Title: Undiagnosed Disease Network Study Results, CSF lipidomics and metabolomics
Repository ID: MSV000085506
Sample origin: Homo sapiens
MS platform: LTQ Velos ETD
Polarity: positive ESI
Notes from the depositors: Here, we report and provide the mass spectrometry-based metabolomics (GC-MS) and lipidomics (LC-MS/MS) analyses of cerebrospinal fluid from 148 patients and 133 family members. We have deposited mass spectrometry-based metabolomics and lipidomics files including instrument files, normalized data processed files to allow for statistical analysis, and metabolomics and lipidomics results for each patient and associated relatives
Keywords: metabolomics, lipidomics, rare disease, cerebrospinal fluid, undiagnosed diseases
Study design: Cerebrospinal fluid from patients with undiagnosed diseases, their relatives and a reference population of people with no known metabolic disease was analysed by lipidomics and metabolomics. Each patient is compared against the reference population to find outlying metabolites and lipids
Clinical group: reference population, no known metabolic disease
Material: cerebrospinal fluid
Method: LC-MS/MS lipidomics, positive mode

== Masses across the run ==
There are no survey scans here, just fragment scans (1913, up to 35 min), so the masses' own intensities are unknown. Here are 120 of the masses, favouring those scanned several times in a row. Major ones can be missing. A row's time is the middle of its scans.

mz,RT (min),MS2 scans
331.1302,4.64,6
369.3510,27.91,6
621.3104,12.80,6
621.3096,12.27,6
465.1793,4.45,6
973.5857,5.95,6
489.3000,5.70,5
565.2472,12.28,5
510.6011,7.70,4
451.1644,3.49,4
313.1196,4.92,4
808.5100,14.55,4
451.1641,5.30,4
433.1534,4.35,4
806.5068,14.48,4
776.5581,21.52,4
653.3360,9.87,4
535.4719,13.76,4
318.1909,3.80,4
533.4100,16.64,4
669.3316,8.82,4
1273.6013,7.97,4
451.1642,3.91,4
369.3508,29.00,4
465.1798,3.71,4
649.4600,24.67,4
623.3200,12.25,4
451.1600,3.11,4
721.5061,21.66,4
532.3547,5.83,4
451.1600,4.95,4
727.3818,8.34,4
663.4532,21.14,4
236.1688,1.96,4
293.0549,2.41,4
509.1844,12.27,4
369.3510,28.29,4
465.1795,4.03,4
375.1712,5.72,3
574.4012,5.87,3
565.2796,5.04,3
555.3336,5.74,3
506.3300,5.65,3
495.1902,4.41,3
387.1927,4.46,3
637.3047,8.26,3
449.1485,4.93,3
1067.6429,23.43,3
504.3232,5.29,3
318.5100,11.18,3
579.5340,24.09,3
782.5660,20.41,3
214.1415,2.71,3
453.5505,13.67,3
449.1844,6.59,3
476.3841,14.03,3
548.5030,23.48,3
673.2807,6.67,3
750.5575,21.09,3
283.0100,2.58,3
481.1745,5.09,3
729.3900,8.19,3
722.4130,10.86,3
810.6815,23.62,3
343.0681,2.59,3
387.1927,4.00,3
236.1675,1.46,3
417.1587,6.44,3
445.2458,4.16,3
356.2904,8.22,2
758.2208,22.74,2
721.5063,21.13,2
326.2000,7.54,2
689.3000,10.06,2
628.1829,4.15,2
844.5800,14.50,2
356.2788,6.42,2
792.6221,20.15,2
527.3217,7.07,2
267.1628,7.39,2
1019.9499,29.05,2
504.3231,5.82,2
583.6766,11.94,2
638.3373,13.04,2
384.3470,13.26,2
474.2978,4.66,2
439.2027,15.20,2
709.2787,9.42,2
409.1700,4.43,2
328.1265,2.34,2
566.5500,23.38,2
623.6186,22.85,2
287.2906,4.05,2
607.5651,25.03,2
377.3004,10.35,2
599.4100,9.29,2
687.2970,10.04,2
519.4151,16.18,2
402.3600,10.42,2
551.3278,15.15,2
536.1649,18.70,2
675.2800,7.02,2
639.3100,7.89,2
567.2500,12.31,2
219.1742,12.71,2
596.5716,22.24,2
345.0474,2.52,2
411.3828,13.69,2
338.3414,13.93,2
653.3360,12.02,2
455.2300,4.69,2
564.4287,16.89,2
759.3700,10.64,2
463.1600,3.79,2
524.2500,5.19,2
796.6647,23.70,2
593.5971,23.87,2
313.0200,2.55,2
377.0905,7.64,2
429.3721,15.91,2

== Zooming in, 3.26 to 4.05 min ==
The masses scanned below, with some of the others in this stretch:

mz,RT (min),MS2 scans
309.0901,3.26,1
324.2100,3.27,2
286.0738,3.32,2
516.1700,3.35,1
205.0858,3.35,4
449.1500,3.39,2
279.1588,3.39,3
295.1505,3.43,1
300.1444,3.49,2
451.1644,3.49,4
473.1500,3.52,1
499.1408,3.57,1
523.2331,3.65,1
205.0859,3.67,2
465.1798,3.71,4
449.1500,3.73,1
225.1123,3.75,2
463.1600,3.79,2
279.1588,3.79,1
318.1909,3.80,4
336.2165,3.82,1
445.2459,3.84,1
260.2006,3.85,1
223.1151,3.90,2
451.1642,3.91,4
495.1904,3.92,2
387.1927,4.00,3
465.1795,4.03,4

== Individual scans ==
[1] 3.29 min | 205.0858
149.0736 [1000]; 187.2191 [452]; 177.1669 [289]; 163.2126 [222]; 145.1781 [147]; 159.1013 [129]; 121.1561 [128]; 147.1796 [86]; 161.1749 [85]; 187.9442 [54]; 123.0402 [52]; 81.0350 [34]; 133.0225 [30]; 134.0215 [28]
Tentative composition C12H13O3+. A better scan would help confirm this. Some main peaks are unassigned, so the spectrum may be mixed.

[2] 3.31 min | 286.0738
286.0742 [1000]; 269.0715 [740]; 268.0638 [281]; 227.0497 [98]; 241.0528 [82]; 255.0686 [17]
Tentatively 7-chloro-4-hydroxy-5-phenyl-3H-1,4-benzodiazepin-2-imine, N=C1CN(O)C(c2ccccc2)=c2cc(Cl)ccc2=N1 (C15H12ClN3O, [M+H]+). Estimated probability 0.50. Class: Benzodiazepines.
Annotated peaks:
227.0497 C14H10ClN+•
241.0528 C14H10ClN2+ (loss of CH3NO)
268.0638 C15H11ClN3+ (loss of H2O)
269.0715 C15H12ClN3+•
286.0742 C15H13ClN3O+ precursor
Chance of each structure for C15H12ClN3O [M+H]+:
7-chloro-4-hydroxy-5-phenyl-3H-1,4-benzodiazepin-2-imine, N=C1CN(O)C(c2ccccc2)=c2cc(Cl)ccc2=N1, p=50%
ONC1=Nc2ccc(Cl)cc2C(c2ccccc2)=NC1, p=27%
not listed, p=23%

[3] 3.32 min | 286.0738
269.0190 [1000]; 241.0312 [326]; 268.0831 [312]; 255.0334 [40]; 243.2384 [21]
Ion formula C15H13ClN3O+; adduct and structure open. A better scan would help confirm this. Some main peaks are unassigned, so the spectrum may be mixed.

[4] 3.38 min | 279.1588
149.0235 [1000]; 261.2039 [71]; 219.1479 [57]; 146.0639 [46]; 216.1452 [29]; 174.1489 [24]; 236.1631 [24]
C16H23O4+; most likely C16H22O4 as [M+H]+. No structure assigned. Estimated probability 0.81. Class: Benzene and substituted derivatives. A better scan would help confirm this.
Annotated peaks:
149.0235 C8H5O3+ (loss of C8H18O)
Chance of each structure for C16H22O4 [M+H]+:
Dibutyl phthalate, CCCCOC(=O)c1ccccc1C(=O)OCCCC, p=18%
Diisobutyl phthalate, CC(C)COC(=O)c1ccccc1C(=O)OCC(C)C, p=8%
Octyl hydrogen phthalate, CCCCCCCCOC(=O)c1ccccc1C(=O)O, p=5%
not listed, p=69%

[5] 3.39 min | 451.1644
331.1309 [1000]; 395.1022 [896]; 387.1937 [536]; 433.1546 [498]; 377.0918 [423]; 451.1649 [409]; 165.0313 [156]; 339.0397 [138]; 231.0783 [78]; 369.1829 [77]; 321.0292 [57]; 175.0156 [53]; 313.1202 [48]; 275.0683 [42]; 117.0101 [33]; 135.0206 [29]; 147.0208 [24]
Mass differences fit H2O to 433.1546, C4H8 to 395.1022. Formula candidates: C19H33O8P2+ 0.68; C24H29NaO5P+ 0.09. The first would be C19H32O8P2 as [M+H]+. If C19H33O8P2+: assigned product ions: 433.1546 C19H31O7P2+, 395.1022 C15H25O8P2+, 377.0918 C15H23O7P2+, 369.1829 C19H30O5P+, 339.0397 C11H17O8P2+, 321.0292 C11H15O7P2+, 313.1202 C15H22O5P+, 231.0783 C10H16O4P+, 175.0156 C6H8O4P+, 165.0313 C5H10O4P+.

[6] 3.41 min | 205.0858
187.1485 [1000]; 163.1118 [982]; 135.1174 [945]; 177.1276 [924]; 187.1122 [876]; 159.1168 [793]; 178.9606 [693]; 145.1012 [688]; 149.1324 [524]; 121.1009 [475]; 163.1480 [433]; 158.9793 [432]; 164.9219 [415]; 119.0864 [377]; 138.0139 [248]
Tentative composition C12H13O3+. A better scan would help confirm this.

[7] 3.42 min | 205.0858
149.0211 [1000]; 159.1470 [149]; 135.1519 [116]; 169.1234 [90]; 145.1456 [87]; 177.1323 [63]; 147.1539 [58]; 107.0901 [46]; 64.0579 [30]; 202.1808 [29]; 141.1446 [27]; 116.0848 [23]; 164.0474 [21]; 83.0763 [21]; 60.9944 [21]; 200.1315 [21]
Tentative composition C12H13O3+. A better scan would help confirm this. Some main peaks are unassigned, so the spectrum may be mixed.

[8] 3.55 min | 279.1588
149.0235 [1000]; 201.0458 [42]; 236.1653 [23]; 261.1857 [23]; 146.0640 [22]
C16H23O4+; most likely C16H22O4 as [M+H]+. No structure assigned. Estimated probability 0.89. Class: Benzene and substituted derivatives.
Annotated peaks:
149.0235 C8H5O3+ (loss of C8H18O)

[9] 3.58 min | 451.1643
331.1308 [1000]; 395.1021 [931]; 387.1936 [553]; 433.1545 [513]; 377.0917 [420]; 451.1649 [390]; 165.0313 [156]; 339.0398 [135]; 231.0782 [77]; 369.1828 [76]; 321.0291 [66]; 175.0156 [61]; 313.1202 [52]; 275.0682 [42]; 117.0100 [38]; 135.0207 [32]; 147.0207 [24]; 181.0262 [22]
Mass differences fit H2O to 433.1545, C4H8 to 395.1021. Formula candidates: C19H33O8P2+ 0.74. The first would be C19H32O8P2 as [M+H]+. If C19H33O8P2+: assigned product ions: 433.1545 C19H31O7P2+, 395.1021 C15H25O8P2+, 377.0917 C15H23O7P2+, 369.1828 C19H30O5P+, 339.0398 C11H17O8P2+, 321.0291 C11H15O7P2+, 313.1202 C15H22O5P+, 231.0782 C10H16O4P+, 175.0156 C6H8O4P+, 165.0313 C5H10O4P+.

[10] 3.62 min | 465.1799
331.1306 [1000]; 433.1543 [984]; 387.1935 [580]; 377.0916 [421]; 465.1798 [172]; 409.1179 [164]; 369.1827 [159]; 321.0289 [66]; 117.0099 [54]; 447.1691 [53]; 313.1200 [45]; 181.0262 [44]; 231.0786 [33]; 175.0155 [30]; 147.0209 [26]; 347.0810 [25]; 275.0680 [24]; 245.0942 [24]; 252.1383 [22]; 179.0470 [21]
Mass differences fit CH4O to 433.1543, C4H8 to 409.1179. Formula candidates: C20H35O8P2+ 0.79. The first would be C20H34O8P2 as [M+H]+. If C20H35O8P2+: fragment formulas: 447.1691 C20H33O7P2+, 433.1543 C19H31O7P2+, 409.1179 C16H27O8P2+, 377.0916 C15H23O7P2+, 369.1827 C19H30O5P+, 321.0289 C11H15O7P2+, 313.1200 C15H22O5P+, 181.0262 C5H10O5P+.

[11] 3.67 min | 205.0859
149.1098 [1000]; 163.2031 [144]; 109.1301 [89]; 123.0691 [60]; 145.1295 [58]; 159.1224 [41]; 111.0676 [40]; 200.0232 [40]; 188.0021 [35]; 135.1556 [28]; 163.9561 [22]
Tentative composition C12H13O3+. A better scan would help confirm this. Some main peaks are unassigned, so the spectrum may be mixed.

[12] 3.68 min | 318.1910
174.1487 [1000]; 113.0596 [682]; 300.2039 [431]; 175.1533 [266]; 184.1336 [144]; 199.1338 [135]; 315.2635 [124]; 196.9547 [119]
Tentative composition C15H28NO6+. Estimated probability 0.51.
Annotated peaks:
113.0596 C6H9O2+
174.1487 C9H20NO2+ (loss of C6H8O4)
184.1336 C10H18NO2+ (loss of C5H10O4)
199.1338 C11H19O3+ (loss of C4H9NO3)
Chance of each structure for C15H24O6 [M+NH4]+:
2-[2-(2-prop-2-enoyloxypropoxy)propoxy]propyl prop-2-enoate, C=CC(=O)OCC(C)OCC(C)OCC(C)OC(=O)C=C, p=12%
not listed, p=88%

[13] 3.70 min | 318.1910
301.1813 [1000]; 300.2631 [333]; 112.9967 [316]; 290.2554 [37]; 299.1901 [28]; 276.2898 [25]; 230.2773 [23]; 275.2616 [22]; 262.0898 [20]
Tentative composition C15H28NO6+. A better scan would help confirm this. Some main peaks are unassigned, so the spectrum may be mixed.

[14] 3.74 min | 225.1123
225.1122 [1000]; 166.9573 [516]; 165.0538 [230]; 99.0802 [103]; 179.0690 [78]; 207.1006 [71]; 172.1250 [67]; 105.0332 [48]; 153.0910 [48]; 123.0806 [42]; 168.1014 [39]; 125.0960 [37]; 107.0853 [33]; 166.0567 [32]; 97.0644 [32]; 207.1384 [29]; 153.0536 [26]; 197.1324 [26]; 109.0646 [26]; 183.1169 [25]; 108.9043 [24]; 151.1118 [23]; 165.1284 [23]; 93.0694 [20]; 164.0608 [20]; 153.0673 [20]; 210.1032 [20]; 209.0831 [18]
Small ions: 125.0960 C8H13O+, 123.0806 C8H11O+, 109.0646 C7H9O+, 107.0853 C8H11+, 99.0802 C6H11O+.

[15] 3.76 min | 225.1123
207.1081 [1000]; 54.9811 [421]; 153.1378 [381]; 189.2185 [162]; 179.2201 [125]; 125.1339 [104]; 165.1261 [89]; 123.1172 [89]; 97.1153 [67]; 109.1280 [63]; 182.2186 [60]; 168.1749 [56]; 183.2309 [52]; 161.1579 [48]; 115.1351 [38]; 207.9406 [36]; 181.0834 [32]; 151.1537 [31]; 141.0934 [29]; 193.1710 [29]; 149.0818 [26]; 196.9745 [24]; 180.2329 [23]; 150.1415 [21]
Small ions: 123.1172 C9H15+.

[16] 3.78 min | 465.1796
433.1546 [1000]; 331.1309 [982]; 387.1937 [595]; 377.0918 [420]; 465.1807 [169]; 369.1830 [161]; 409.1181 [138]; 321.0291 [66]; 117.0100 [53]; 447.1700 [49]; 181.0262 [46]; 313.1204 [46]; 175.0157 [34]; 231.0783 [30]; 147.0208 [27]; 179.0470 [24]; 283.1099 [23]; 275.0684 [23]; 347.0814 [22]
Mass differences fit CH4O to 433.1546, C4H8 to 409.1181. Formula candidates: C20H35O8P2+ 0.82. The first would be C20H34O8P2 as [M+H]+. If C20H35O8P2+: peaks explained: 447.1700 C20H33O7P2+, 433.1546 C19H31O7P2+, 409.1181 C16H27O8P2+, 377.0918 C15H23O7P2+, 369.1830 C19H30O5P+, 321.0291 C11H15O7P2+, 313.1204 C15H22O5P+, 181.0262 C5H10O5P+.

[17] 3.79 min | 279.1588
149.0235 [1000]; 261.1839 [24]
Tentatively Dibutyl phthalate, CCCCOC(=O)c1ccccc1C(=O)OCCCC or a related isomer (C16H22O4, [M+H]+). Estimated probability 0.52. Class: Benzene and substituted derivatives.
Annotated peaks:
149.0235 C8H5O3+ (loss of C8H18O)

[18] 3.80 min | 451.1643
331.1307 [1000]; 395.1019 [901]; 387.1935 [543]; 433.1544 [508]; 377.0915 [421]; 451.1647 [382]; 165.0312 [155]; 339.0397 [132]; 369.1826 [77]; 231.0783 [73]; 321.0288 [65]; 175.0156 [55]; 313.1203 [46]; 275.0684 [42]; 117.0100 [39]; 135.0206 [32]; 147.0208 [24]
Mass differences fit H2O to 433.1544, C4H8 to 395.1019. Formula candidates: C19H33O8P2+ 0.76; C24H29NaO5P+ 0.09. The first would be C19H32O8P2 as [M+H]+. If C19H33O8P2+: fragment formulas: 433.1544 C19H31O7P2+, 395.1019 C15H25O8P2+, 377.0915 C15H23O7P2+, 369.1826 C19H30O5P+, 339.0397 C11H17O8P2+, 321.0288 C11H15O7P2+, 313.1203 C15H22O5P+, 231.0783 C10H16O4P+, 175.0156 C6H8O4P+, 165.0312 C5H10O4P+.

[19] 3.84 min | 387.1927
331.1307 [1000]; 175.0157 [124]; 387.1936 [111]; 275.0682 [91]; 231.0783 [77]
Mass differences fit C4H8 to 331.1307. Formula candidates: C19H32O6P+ 0.60; C24H28NaO3+ 0.09. If C19H32O6P+: fragment formulas: 331.1307 C15H24O6P+, 275.0682 C11H16O6P+, 231.0783 C10H16O4P+, 175.0157 C6H8O4P+.

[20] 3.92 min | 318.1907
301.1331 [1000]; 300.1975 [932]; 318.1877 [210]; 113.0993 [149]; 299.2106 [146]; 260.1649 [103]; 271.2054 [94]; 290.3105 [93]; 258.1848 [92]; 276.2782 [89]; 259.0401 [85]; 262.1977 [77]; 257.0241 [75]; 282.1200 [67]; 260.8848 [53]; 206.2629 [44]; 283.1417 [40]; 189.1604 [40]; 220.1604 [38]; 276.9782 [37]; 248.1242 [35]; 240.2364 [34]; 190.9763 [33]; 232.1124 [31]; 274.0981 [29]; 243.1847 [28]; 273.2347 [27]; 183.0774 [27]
Tentative composition C15H28NO6+. A better scan would help confirm this. Some main peaks are unassigned, so the spectrum may be mixed.

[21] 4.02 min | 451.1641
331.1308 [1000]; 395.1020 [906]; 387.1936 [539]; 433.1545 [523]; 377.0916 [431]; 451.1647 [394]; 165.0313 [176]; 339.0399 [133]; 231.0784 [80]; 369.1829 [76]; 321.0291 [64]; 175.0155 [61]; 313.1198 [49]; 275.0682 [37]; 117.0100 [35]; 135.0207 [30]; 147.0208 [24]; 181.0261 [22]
Mass differences fit H2O to 433.1545, C4H8 to 395.1020. Formula candidates: C19H33O8P2+ 0.80; C24H29NaO5P+ 0.12. The first would be C19H32O8P2 as [M+H]+. If C19H33O8P2+: assigned ions: 433.1545 C19H31O7P2+, 395.1020 C15H25O8P2+, 377.0916 C15H23O7P2+, 369.1829 C19H30O5P+, 339.0399 C11H17O8P2+, 321.0291 C11H15O7P2+, 313.1198 C15H22O5P+, 231.0784 C10H16O4P+, 175.0155 C6H8O4P+, 165.0313 C5H10O4P+.

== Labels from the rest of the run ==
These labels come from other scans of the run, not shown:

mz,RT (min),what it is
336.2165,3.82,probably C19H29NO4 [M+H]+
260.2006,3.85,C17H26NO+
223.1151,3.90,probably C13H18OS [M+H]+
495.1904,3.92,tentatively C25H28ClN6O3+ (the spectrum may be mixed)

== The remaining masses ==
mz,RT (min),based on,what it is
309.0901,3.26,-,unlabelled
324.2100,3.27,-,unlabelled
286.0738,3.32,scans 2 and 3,"tentatively 7-chloro-4-hydroxy-5-phenyl-3H-1,4-benzodiazepin-2-imine, C15H12ClN3O [M+H]+"
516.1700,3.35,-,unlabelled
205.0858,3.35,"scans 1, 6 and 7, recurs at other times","tentatively C12H13O3+ (the spectrum may be mixed) (perhaps background, or a peak's tail)"
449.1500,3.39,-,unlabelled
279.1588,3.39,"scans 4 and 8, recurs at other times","probably C16H22O4 [M+H]+ (perhaps background, or a peak's tail)"
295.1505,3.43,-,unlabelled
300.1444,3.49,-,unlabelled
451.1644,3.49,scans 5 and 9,unlabelled
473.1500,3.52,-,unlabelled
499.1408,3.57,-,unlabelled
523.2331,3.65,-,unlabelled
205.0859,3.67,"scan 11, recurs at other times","tentatively C12H13O3+ (the spectrum may be mixed) (perhaps background, or a peak's tail)"
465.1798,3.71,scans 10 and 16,unlabelled
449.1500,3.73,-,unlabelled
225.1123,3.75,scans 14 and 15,unlabelled
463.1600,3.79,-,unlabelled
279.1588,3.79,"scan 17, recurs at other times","tentatively Dibutyl phthalate or an isomer, C16H22O4 [M+H]+, usually a lab contaminant (perhaps background, or a peak's tail)"
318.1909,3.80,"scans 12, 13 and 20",tentatively C15H28NO6+
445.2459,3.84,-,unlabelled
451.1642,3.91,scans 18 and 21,unlabelled
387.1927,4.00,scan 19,unlabelled
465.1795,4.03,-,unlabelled